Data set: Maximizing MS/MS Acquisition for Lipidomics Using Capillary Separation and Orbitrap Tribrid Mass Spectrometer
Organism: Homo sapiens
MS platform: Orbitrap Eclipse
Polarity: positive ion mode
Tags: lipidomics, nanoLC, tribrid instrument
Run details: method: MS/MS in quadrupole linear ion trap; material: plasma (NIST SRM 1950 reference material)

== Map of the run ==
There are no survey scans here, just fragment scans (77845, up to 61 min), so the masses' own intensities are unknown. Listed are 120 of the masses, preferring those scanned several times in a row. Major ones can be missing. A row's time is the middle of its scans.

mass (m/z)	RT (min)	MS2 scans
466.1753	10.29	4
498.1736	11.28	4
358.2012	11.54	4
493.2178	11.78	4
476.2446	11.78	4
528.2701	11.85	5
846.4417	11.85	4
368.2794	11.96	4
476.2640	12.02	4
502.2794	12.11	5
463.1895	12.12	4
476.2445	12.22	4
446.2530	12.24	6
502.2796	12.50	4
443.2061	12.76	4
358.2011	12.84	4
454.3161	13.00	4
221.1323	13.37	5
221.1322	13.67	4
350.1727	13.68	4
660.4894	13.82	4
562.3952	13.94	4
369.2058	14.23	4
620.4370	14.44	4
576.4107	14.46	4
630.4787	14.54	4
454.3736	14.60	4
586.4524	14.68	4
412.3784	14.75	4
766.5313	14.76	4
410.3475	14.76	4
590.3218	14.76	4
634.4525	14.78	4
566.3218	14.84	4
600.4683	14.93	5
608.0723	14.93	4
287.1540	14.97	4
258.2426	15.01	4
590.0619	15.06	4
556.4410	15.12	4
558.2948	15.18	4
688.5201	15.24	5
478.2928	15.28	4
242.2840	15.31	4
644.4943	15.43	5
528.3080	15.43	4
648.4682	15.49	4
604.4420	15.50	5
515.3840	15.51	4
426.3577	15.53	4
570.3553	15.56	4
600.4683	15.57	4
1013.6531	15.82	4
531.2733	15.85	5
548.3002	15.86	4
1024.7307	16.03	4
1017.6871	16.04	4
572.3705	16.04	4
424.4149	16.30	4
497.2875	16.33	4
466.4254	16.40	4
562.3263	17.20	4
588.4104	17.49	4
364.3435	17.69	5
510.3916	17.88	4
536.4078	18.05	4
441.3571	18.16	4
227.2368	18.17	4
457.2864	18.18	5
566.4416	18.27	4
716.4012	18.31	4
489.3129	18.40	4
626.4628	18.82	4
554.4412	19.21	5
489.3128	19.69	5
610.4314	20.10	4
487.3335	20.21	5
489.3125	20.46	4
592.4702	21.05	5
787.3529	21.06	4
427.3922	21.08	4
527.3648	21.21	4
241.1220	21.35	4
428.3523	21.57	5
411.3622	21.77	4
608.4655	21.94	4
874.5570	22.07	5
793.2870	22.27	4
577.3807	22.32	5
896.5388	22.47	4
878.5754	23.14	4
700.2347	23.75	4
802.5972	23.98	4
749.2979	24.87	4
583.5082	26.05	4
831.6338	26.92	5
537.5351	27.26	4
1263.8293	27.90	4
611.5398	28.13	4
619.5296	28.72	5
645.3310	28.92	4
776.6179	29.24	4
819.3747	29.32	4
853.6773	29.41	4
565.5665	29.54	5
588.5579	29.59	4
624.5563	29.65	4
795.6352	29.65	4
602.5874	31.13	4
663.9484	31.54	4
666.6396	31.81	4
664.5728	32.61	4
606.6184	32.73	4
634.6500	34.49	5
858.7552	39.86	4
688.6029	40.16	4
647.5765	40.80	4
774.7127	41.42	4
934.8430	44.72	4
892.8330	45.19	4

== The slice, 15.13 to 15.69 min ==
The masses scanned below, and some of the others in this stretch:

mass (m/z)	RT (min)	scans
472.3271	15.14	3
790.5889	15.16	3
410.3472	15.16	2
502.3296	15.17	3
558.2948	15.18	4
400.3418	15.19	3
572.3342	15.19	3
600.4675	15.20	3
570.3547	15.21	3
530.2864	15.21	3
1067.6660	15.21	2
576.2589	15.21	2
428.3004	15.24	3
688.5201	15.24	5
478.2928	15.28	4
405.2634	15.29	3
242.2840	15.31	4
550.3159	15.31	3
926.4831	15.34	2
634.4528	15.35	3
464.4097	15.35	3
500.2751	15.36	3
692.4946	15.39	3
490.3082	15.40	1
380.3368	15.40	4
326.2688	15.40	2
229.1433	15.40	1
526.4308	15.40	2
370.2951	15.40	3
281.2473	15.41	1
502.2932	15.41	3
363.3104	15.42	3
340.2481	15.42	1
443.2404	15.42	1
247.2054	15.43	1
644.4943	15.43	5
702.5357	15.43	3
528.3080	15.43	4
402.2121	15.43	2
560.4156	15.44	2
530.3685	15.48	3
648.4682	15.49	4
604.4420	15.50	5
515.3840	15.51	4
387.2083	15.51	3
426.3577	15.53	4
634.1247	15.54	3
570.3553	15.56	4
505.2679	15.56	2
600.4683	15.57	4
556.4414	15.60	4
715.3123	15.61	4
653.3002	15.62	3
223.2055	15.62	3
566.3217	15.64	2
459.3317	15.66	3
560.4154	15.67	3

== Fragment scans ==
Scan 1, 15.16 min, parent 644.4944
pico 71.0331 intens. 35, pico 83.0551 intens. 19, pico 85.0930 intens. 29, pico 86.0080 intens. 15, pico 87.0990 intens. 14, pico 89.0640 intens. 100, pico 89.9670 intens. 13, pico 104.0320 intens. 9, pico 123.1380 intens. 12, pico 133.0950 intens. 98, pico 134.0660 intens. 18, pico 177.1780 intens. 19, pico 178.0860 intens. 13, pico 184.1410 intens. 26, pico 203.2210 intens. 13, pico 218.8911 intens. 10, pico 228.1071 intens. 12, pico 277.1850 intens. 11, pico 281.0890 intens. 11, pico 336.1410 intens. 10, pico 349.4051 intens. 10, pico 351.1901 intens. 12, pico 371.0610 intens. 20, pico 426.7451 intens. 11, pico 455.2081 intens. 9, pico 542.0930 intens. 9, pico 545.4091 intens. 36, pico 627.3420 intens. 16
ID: Composition C32H70NO11+; not identified further. A better scan would help confirm this. Some main peaks are unassigned, so the spectrum may be mixed.

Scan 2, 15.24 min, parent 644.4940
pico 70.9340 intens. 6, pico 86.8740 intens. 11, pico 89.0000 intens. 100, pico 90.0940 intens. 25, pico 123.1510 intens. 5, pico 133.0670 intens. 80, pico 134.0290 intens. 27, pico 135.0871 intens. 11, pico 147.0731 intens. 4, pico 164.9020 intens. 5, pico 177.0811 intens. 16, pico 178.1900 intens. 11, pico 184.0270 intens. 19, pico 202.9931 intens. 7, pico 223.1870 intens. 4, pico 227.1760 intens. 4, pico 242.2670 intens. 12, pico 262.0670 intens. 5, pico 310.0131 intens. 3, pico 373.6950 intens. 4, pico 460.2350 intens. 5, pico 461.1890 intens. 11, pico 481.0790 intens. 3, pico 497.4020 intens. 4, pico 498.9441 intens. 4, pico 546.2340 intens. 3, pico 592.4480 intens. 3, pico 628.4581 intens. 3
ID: Composition C32H70NO11+; not identified further. A better scan would help confirm this. Some main peaks are unassigned, so the spectrum may be mixed.

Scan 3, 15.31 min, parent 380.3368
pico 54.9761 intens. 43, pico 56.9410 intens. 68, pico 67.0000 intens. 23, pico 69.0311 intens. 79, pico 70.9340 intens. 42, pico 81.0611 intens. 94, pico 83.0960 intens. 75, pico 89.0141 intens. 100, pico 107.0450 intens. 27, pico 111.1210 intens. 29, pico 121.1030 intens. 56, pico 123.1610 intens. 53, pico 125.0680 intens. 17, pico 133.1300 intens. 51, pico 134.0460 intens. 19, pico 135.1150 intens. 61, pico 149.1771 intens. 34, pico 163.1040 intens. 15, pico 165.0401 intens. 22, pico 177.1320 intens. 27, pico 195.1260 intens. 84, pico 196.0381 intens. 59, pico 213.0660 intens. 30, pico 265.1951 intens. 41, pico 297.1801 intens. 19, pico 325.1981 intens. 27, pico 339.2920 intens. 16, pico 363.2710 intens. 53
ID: Composition C20H46NO5+; not identified further. A better scan would help confirm this. Some main peaks are unassigned, so the spectrum may be mixed.

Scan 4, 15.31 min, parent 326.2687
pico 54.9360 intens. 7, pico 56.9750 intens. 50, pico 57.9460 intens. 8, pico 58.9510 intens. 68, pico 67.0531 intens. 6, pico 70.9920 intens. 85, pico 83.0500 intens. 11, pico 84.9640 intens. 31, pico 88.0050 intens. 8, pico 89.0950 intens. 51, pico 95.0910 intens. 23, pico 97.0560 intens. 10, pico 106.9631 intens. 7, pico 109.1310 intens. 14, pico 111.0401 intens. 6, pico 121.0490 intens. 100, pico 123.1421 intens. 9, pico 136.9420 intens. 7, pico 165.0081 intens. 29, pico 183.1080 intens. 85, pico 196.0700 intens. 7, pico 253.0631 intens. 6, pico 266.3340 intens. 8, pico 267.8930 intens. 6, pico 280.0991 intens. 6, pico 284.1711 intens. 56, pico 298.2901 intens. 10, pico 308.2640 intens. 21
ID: Composition C19H36NO3+; not identified further. A better scan would help confirm this. Some main peaks are unassigned, so the spectrum may be mixed.

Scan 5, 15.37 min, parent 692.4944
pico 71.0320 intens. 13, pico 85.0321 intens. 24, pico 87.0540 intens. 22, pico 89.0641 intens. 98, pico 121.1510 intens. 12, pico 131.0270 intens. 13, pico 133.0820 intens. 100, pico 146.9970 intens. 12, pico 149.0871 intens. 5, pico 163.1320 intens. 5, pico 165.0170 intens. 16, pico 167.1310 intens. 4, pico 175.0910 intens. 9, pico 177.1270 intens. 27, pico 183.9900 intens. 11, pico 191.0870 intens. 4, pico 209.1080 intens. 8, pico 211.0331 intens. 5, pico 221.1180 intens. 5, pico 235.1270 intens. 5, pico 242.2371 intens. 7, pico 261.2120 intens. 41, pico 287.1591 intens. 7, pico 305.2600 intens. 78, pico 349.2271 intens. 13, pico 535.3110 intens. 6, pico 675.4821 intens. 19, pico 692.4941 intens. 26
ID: Ion formula probably C36H70NO11+. A better scan would help confirm this. Some main peaks are unassigned, so the spectrum may be mixed.

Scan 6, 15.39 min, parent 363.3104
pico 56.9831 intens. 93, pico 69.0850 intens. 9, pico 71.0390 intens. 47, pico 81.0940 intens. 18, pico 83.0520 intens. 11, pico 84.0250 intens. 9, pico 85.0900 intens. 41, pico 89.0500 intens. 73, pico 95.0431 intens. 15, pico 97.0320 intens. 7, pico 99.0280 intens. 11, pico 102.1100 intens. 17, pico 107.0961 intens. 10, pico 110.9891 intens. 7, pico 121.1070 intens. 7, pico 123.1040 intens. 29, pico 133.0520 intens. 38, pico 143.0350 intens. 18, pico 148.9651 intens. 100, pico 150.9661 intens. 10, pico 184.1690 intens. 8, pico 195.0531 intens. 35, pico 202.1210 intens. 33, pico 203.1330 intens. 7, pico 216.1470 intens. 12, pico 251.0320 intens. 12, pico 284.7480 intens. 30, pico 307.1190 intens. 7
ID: Composition C20H43O5+; not identified further. A better scan would help confirm this. Some main peaks are unassigned, so the spectrum may be mixed.

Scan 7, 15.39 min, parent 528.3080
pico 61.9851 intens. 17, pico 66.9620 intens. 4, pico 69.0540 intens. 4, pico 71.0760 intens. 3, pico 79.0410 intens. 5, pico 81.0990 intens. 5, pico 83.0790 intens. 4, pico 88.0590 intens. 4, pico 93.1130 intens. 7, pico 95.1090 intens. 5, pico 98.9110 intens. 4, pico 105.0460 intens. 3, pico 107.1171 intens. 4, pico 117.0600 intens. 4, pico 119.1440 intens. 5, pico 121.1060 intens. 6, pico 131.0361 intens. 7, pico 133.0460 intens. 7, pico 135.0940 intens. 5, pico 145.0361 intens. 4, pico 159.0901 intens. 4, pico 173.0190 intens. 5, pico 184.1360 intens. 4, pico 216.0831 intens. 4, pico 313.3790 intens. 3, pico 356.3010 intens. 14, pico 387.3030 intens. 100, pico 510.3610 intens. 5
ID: A weak lead: LPE 22:5, C27H46NO7P, [M+H]+. A better scan would help confirm this. (p = 0.69)

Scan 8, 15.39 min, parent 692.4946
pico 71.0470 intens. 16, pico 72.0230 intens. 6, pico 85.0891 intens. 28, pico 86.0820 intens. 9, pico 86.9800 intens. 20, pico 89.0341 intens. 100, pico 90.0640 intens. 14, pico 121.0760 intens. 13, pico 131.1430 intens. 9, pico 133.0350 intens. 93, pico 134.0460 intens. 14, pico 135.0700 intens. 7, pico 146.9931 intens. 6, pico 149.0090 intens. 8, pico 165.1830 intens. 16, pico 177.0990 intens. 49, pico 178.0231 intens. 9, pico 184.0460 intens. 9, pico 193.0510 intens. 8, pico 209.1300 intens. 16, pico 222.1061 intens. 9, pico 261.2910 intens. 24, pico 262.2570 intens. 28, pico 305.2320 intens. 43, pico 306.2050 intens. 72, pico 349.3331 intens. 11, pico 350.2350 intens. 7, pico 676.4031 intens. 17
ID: Ion formula probably C36H70NO11+. A better scan would help confirm this.

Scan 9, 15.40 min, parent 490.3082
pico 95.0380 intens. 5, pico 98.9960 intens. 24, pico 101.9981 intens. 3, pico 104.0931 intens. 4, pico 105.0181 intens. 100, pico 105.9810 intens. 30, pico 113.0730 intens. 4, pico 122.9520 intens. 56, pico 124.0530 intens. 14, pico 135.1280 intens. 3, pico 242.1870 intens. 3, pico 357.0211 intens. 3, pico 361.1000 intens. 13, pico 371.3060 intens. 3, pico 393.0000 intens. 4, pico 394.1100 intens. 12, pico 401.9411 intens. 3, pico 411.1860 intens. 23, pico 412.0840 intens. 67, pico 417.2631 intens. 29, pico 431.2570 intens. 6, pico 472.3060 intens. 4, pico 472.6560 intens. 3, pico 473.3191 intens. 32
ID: Ion formula probably C28H45NO4P+. Another ion of the same compound would help confirm this.

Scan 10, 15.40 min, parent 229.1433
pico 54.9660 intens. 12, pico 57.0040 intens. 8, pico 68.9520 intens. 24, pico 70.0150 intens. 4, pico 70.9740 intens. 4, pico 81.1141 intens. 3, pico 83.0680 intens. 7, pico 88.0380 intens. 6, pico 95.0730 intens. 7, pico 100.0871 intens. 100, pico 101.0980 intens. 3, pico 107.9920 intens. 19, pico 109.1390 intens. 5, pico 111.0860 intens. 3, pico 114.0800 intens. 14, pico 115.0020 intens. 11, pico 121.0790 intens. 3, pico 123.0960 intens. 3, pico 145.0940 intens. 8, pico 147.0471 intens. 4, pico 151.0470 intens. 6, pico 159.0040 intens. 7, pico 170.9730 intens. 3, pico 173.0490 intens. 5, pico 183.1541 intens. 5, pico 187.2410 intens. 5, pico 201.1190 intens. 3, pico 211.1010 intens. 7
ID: Not annotated.

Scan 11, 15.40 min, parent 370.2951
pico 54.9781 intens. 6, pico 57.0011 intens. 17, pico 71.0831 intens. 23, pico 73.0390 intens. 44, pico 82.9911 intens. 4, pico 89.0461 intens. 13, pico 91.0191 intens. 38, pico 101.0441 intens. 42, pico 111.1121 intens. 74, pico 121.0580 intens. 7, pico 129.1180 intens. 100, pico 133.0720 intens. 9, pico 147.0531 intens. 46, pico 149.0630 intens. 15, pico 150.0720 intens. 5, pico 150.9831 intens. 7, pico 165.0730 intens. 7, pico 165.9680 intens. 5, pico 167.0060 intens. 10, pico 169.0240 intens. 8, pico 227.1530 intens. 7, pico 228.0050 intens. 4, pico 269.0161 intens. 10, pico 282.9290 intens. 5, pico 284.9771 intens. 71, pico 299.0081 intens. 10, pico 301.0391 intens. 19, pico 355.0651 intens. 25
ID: Ion formula probably C21H40NO4+. Some main peaks are unassigned, so the spectrum may be mixed.

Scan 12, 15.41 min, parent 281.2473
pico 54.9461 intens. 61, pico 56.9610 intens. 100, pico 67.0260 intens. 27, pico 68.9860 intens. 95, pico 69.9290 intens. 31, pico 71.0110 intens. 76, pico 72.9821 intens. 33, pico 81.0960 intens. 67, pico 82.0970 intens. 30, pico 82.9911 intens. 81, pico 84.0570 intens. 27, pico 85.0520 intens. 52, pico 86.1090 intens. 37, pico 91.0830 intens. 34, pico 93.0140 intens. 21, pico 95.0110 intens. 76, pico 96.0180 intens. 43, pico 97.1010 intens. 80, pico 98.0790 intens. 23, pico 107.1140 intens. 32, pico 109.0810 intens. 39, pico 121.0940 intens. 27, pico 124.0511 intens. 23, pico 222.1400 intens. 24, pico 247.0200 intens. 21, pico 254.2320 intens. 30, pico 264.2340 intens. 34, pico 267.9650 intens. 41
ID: Ion formula probably C18H33O2+. Some main peaks are unassigned, so the spectrum may be mixed.

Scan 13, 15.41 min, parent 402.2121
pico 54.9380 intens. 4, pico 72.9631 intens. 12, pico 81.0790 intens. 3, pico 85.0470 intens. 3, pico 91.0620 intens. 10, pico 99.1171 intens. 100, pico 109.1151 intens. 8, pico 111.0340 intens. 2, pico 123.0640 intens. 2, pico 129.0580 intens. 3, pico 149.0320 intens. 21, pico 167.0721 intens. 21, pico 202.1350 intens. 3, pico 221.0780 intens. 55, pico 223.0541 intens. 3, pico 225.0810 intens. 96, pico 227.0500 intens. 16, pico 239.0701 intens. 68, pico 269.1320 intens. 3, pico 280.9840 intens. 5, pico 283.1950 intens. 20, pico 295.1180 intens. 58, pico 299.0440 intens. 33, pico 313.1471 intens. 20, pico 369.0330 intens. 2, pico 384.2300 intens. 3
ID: Likely siloxane background ion. A better scan would help confirm this. (p = 0.93)

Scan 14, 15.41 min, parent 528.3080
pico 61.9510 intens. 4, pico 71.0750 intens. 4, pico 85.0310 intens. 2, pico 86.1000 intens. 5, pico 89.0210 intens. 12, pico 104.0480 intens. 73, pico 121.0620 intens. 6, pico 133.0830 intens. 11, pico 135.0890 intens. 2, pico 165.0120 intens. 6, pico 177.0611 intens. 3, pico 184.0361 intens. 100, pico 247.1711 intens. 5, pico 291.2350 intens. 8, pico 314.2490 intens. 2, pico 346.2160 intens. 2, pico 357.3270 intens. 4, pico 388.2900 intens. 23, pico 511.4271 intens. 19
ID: Composition C27H47NO7P+; not identified further. A better scan would help confirm this.

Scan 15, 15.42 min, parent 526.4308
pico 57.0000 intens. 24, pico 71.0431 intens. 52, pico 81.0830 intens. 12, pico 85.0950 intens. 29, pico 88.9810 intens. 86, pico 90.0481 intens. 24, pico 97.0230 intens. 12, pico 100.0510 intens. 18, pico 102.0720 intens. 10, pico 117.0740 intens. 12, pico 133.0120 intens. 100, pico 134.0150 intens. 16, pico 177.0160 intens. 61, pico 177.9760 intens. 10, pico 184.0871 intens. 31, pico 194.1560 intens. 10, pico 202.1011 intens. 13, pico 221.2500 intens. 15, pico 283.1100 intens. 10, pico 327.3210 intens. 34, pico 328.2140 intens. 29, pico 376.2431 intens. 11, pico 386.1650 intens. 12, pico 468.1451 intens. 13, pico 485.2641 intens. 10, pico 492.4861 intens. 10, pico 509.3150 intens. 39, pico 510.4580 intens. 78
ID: Composition C27H60NO8+; not identified further. A better scan would help confirm this. Some main peaks are unassigned, so the spectrum may be mixed.

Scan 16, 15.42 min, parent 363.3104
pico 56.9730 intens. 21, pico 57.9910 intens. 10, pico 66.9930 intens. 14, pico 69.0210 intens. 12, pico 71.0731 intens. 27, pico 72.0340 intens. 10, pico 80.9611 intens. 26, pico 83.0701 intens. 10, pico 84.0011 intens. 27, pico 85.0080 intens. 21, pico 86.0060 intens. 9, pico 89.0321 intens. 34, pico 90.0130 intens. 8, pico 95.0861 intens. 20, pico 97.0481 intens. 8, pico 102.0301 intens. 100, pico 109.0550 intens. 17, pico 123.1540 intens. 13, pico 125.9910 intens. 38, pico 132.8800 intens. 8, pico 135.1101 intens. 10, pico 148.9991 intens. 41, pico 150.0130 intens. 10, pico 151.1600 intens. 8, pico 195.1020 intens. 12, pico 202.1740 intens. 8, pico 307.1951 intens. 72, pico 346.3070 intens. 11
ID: Composition C20H43O5+; not identified further. A better scan would help confirm this. Some main peaks are unassigned, so the spectrum may be mixed.

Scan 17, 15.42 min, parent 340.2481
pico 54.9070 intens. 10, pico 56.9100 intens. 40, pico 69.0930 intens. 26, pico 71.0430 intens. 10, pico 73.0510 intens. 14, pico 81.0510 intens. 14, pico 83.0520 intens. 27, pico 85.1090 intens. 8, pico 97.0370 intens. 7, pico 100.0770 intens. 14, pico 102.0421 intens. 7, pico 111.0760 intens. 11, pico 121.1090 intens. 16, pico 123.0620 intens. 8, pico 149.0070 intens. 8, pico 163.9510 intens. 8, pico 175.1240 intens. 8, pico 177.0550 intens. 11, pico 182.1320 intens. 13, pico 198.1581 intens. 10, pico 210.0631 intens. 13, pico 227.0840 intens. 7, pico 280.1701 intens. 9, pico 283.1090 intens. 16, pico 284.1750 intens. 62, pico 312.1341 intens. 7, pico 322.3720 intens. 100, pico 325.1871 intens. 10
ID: Ion formula probably C19H34NO4+. Some main peaks are unassigned, so the spectrum may be mixed.

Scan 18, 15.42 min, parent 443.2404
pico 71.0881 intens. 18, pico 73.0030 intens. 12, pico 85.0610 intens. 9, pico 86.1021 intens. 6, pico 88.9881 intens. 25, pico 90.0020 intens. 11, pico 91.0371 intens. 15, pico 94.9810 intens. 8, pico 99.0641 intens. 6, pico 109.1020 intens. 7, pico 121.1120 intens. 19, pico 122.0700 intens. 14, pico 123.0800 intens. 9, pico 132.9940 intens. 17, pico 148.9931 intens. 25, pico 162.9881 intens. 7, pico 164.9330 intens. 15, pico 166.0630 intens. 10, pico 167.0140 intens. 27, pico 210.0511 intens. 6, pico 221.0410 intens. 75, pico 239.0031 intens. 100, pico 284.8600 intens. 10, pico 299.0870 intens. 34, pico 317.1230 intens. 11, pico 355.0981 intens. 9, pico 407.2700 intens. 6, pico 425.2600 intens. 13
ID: Ion formula probably C24H36NaO6+.

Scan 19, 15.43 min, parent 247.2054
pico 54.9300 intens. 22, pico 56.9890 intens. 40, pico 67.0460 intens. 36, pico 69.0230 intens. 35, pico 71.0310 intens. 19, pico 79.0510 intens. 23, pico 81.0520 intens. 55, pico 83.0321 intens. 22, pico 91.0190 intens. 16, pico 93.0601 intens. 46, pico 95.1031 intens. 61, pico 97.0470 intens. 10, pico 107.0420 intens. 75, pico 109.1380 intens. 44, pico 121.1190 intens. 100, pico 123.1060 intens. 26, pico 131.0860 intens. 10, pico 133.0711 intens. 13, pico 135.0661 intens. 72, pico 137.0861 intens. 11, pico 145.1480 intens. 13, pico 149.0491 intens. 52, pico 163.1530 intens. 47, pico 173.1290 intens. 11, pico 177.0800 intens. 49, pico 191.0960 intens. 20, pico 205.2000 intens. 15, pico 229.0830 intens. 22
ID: Unassigned.

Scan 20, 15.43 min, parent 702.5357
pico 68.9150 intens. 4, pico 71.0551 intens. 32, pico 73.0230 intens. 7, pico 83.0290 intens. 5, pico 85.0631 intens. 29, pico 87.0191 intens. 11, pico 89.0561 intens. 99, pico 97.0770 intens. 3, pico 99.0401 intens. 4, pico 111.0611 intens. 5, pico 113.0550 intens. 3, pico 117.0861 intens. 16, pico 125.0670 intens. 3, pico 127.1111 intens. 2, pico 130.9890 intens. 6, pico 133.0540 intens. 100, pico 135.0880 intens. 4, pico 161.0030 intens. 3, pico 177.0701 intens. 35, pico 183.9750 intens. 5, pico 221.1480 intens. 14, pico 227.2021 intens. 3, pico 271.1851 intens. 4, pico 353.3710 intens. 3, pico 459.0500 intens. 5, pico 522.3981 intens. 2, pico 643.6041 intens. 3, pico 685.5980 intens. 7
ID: Composition C35H76NO12+; not identified further. A better scan would help confirm this. Some main peaks are unassigned, so the spectrum may be mixed.

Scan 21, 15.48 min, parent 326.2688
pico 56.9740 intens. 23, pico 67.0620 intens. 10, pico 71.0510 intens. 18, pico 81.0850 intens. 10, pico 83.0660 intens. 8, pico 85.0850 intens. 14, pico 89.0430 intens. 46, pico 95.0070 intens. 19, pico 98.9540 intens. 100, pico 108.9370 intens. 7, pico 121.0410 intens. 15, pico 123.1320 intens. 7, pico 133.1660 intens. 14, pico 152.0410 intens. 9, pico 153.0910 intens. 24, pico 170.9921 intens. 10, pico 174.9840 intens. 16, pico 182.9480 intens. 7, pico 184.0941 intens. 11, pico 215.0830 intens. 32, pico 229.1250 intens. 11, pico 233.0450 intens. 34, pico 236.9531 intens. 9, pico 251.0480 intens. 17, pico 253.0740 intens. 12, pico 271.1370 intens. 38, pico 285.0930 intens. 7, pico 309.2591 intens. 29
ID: Ion formula probably C19H36NO3+. Some main peaks are unassigned, so the spectrum may be mixed.

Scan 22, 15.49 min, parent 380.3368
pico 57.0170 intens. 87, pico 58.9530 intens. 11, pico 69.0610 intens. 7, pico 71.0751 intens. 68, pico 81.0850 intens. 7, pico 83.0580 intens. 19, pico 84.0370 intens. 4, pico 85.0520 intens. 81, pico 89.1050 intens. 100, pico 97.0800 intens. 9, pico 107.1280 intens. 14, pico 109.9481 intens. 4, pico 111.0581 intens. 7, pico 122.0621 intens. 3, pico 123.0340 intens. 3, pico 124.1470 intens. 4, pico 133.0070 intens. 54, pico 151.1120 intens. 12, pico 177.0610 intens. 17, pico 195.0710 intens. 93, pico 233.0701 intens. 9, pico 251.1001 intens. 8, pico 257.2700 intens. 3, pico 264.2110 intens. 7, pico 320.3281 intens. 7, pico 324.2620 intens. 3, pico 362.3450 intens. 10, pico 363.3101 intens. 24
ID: Losses from the precursor: NH3 to 363.3101. Composition C20H46NO5+; not identified further. A better scan would help confirm this. Some main peaks are unassigned, so the spectrum may be mixed.

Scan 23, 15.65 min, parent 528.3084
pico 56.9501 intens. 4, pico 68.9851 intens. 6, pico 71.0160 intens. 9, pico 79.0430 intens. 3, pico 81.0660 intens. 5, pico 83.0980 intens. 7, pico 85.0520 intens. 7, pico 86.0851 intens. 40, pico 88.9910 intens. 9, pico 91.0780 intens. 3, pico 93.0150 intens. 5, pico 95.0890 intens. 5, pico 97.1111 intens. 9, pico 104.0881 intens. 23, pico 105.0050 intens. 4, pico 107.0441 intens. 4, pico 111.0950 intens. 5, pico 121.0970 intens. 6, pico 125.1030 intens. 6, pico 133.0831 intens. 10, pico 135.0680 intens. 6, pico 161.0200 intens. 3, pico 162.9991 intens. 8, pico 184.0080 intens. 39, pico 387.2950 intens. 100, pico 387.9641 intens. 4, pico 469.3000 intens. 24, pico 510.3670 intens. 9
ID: Ion formula probably C27H47NO7P+.

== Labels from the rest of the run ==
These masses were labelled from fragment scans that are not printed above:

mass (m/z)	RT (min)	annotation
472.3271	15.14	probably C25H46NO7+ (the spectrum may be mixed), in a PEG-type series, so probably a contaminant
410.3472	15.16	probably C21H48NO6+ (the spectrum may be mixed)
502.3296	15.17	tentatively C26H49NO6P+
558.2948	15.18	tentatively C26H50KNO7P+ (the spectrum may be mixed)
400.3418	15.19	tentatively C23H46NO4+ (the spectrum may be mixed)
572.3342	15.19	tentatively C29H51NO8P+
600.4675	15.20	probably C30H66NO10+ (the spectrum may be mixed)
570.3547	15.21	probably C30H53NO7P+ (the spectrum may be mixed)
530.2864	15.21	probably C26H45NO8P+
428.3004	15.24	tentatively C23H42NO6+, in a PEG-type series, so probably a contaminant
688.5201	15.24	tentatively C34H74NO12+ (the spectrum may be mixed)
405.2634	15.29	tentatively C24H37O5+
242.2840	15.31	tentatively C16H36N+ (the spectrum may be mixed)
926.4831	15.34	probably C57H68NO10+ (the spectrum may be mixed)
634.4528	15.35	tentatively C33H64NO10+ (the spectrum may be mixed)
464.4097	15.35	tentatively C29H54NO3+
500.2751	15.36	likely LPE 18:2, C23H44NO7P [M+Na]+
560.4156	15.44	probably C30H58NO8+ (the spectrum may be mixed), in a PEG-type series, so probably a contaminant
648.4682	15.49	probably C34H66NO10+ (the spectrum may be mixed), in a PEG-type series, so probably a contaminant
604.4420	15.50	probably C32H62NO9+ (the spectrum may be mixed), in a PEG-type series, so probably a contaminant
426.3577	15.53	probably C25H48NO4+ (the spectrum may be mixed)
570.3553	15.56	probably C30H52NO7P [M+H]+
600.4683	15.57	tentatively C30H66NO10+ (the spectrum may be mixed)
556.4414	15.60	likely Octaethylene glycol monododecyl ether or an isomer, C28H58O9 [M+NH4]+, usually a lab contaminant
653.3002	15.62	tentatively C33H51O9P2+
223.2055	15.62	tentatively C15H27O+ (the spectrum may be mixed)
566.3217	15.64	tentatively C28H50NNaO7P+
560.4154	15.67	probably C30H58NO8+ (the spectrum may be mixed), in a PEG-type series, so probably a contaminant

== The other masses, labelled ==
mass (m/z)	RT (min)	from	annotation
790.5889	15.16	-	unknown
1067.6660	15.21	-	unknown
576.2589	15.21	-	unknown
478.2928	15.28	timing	probably [M+H]+ of the molecule that gives 500.2751 (likely LPE 18:2)
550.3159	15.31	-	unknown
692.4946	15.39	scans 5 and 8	tentatively C36H70NO11+ (the spectrum may be mixed), in a PEG-type series, so probably a contaminant
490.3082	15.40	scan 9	tentatively C28H45NO4P+
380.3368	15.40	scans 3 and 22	probably C20H46NO5+ (the spectrum may be mixed)
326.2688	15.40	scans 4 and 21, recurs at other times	probably C19H36NO3+ (the spectrum may be mixed) (perhaps background, or a peak's tail)
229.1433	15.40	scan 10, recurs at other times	unknown (perhaps background, or a peak's tail)
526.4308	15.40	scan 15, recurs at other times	probably C27H60NO8+ (the spectrum may be mixed) (perhaps background, or a peak's tail)
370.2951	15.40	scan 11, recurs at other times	tentatively C21H40NO4+ (the spectrum may be mixed) (perhaps background, or a peak's tail)
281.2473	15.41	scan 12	tentatively C18H33O2+ (the spectrum may be mixed)
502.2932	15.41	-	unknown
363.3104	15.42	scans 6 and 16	probably C20H43O5+ (the spectrum may be mixed)
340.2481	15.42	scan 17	tentatively C19H34NO4+ (the spectrum may be mixed)
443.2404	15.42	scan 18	tentatively C24H36NaO6+
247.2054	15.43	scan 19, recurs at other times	unknown (perhaps background, or a peak's tail)
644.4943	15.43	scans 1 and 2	probably C32H70NO11+ (the spectrum may be mixed)
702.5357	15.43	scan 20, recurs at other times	probably C35H76NO12+ (the spectrum may be mixed) (perhaps background, or a peak's tail)
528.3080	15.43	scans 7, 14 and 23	tentatively LPE 22:5, C27H46NO7P [M+H]+
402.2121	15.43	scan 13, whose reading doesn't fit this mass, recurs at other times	unknown (perhaps background, or a peak's tail)
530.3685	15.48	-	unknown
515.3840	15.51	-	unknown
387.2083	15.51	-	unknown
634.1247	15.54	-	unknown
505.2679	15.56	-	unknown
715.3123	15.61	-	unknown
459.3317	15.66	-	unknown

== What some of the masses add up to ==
- At 15.36 min, 2 masses probably come from one molecule, likely LPE 18:2 (C23H44NO7P): 500.2751 [M+Na]+ and 478.2928 [M+H]+.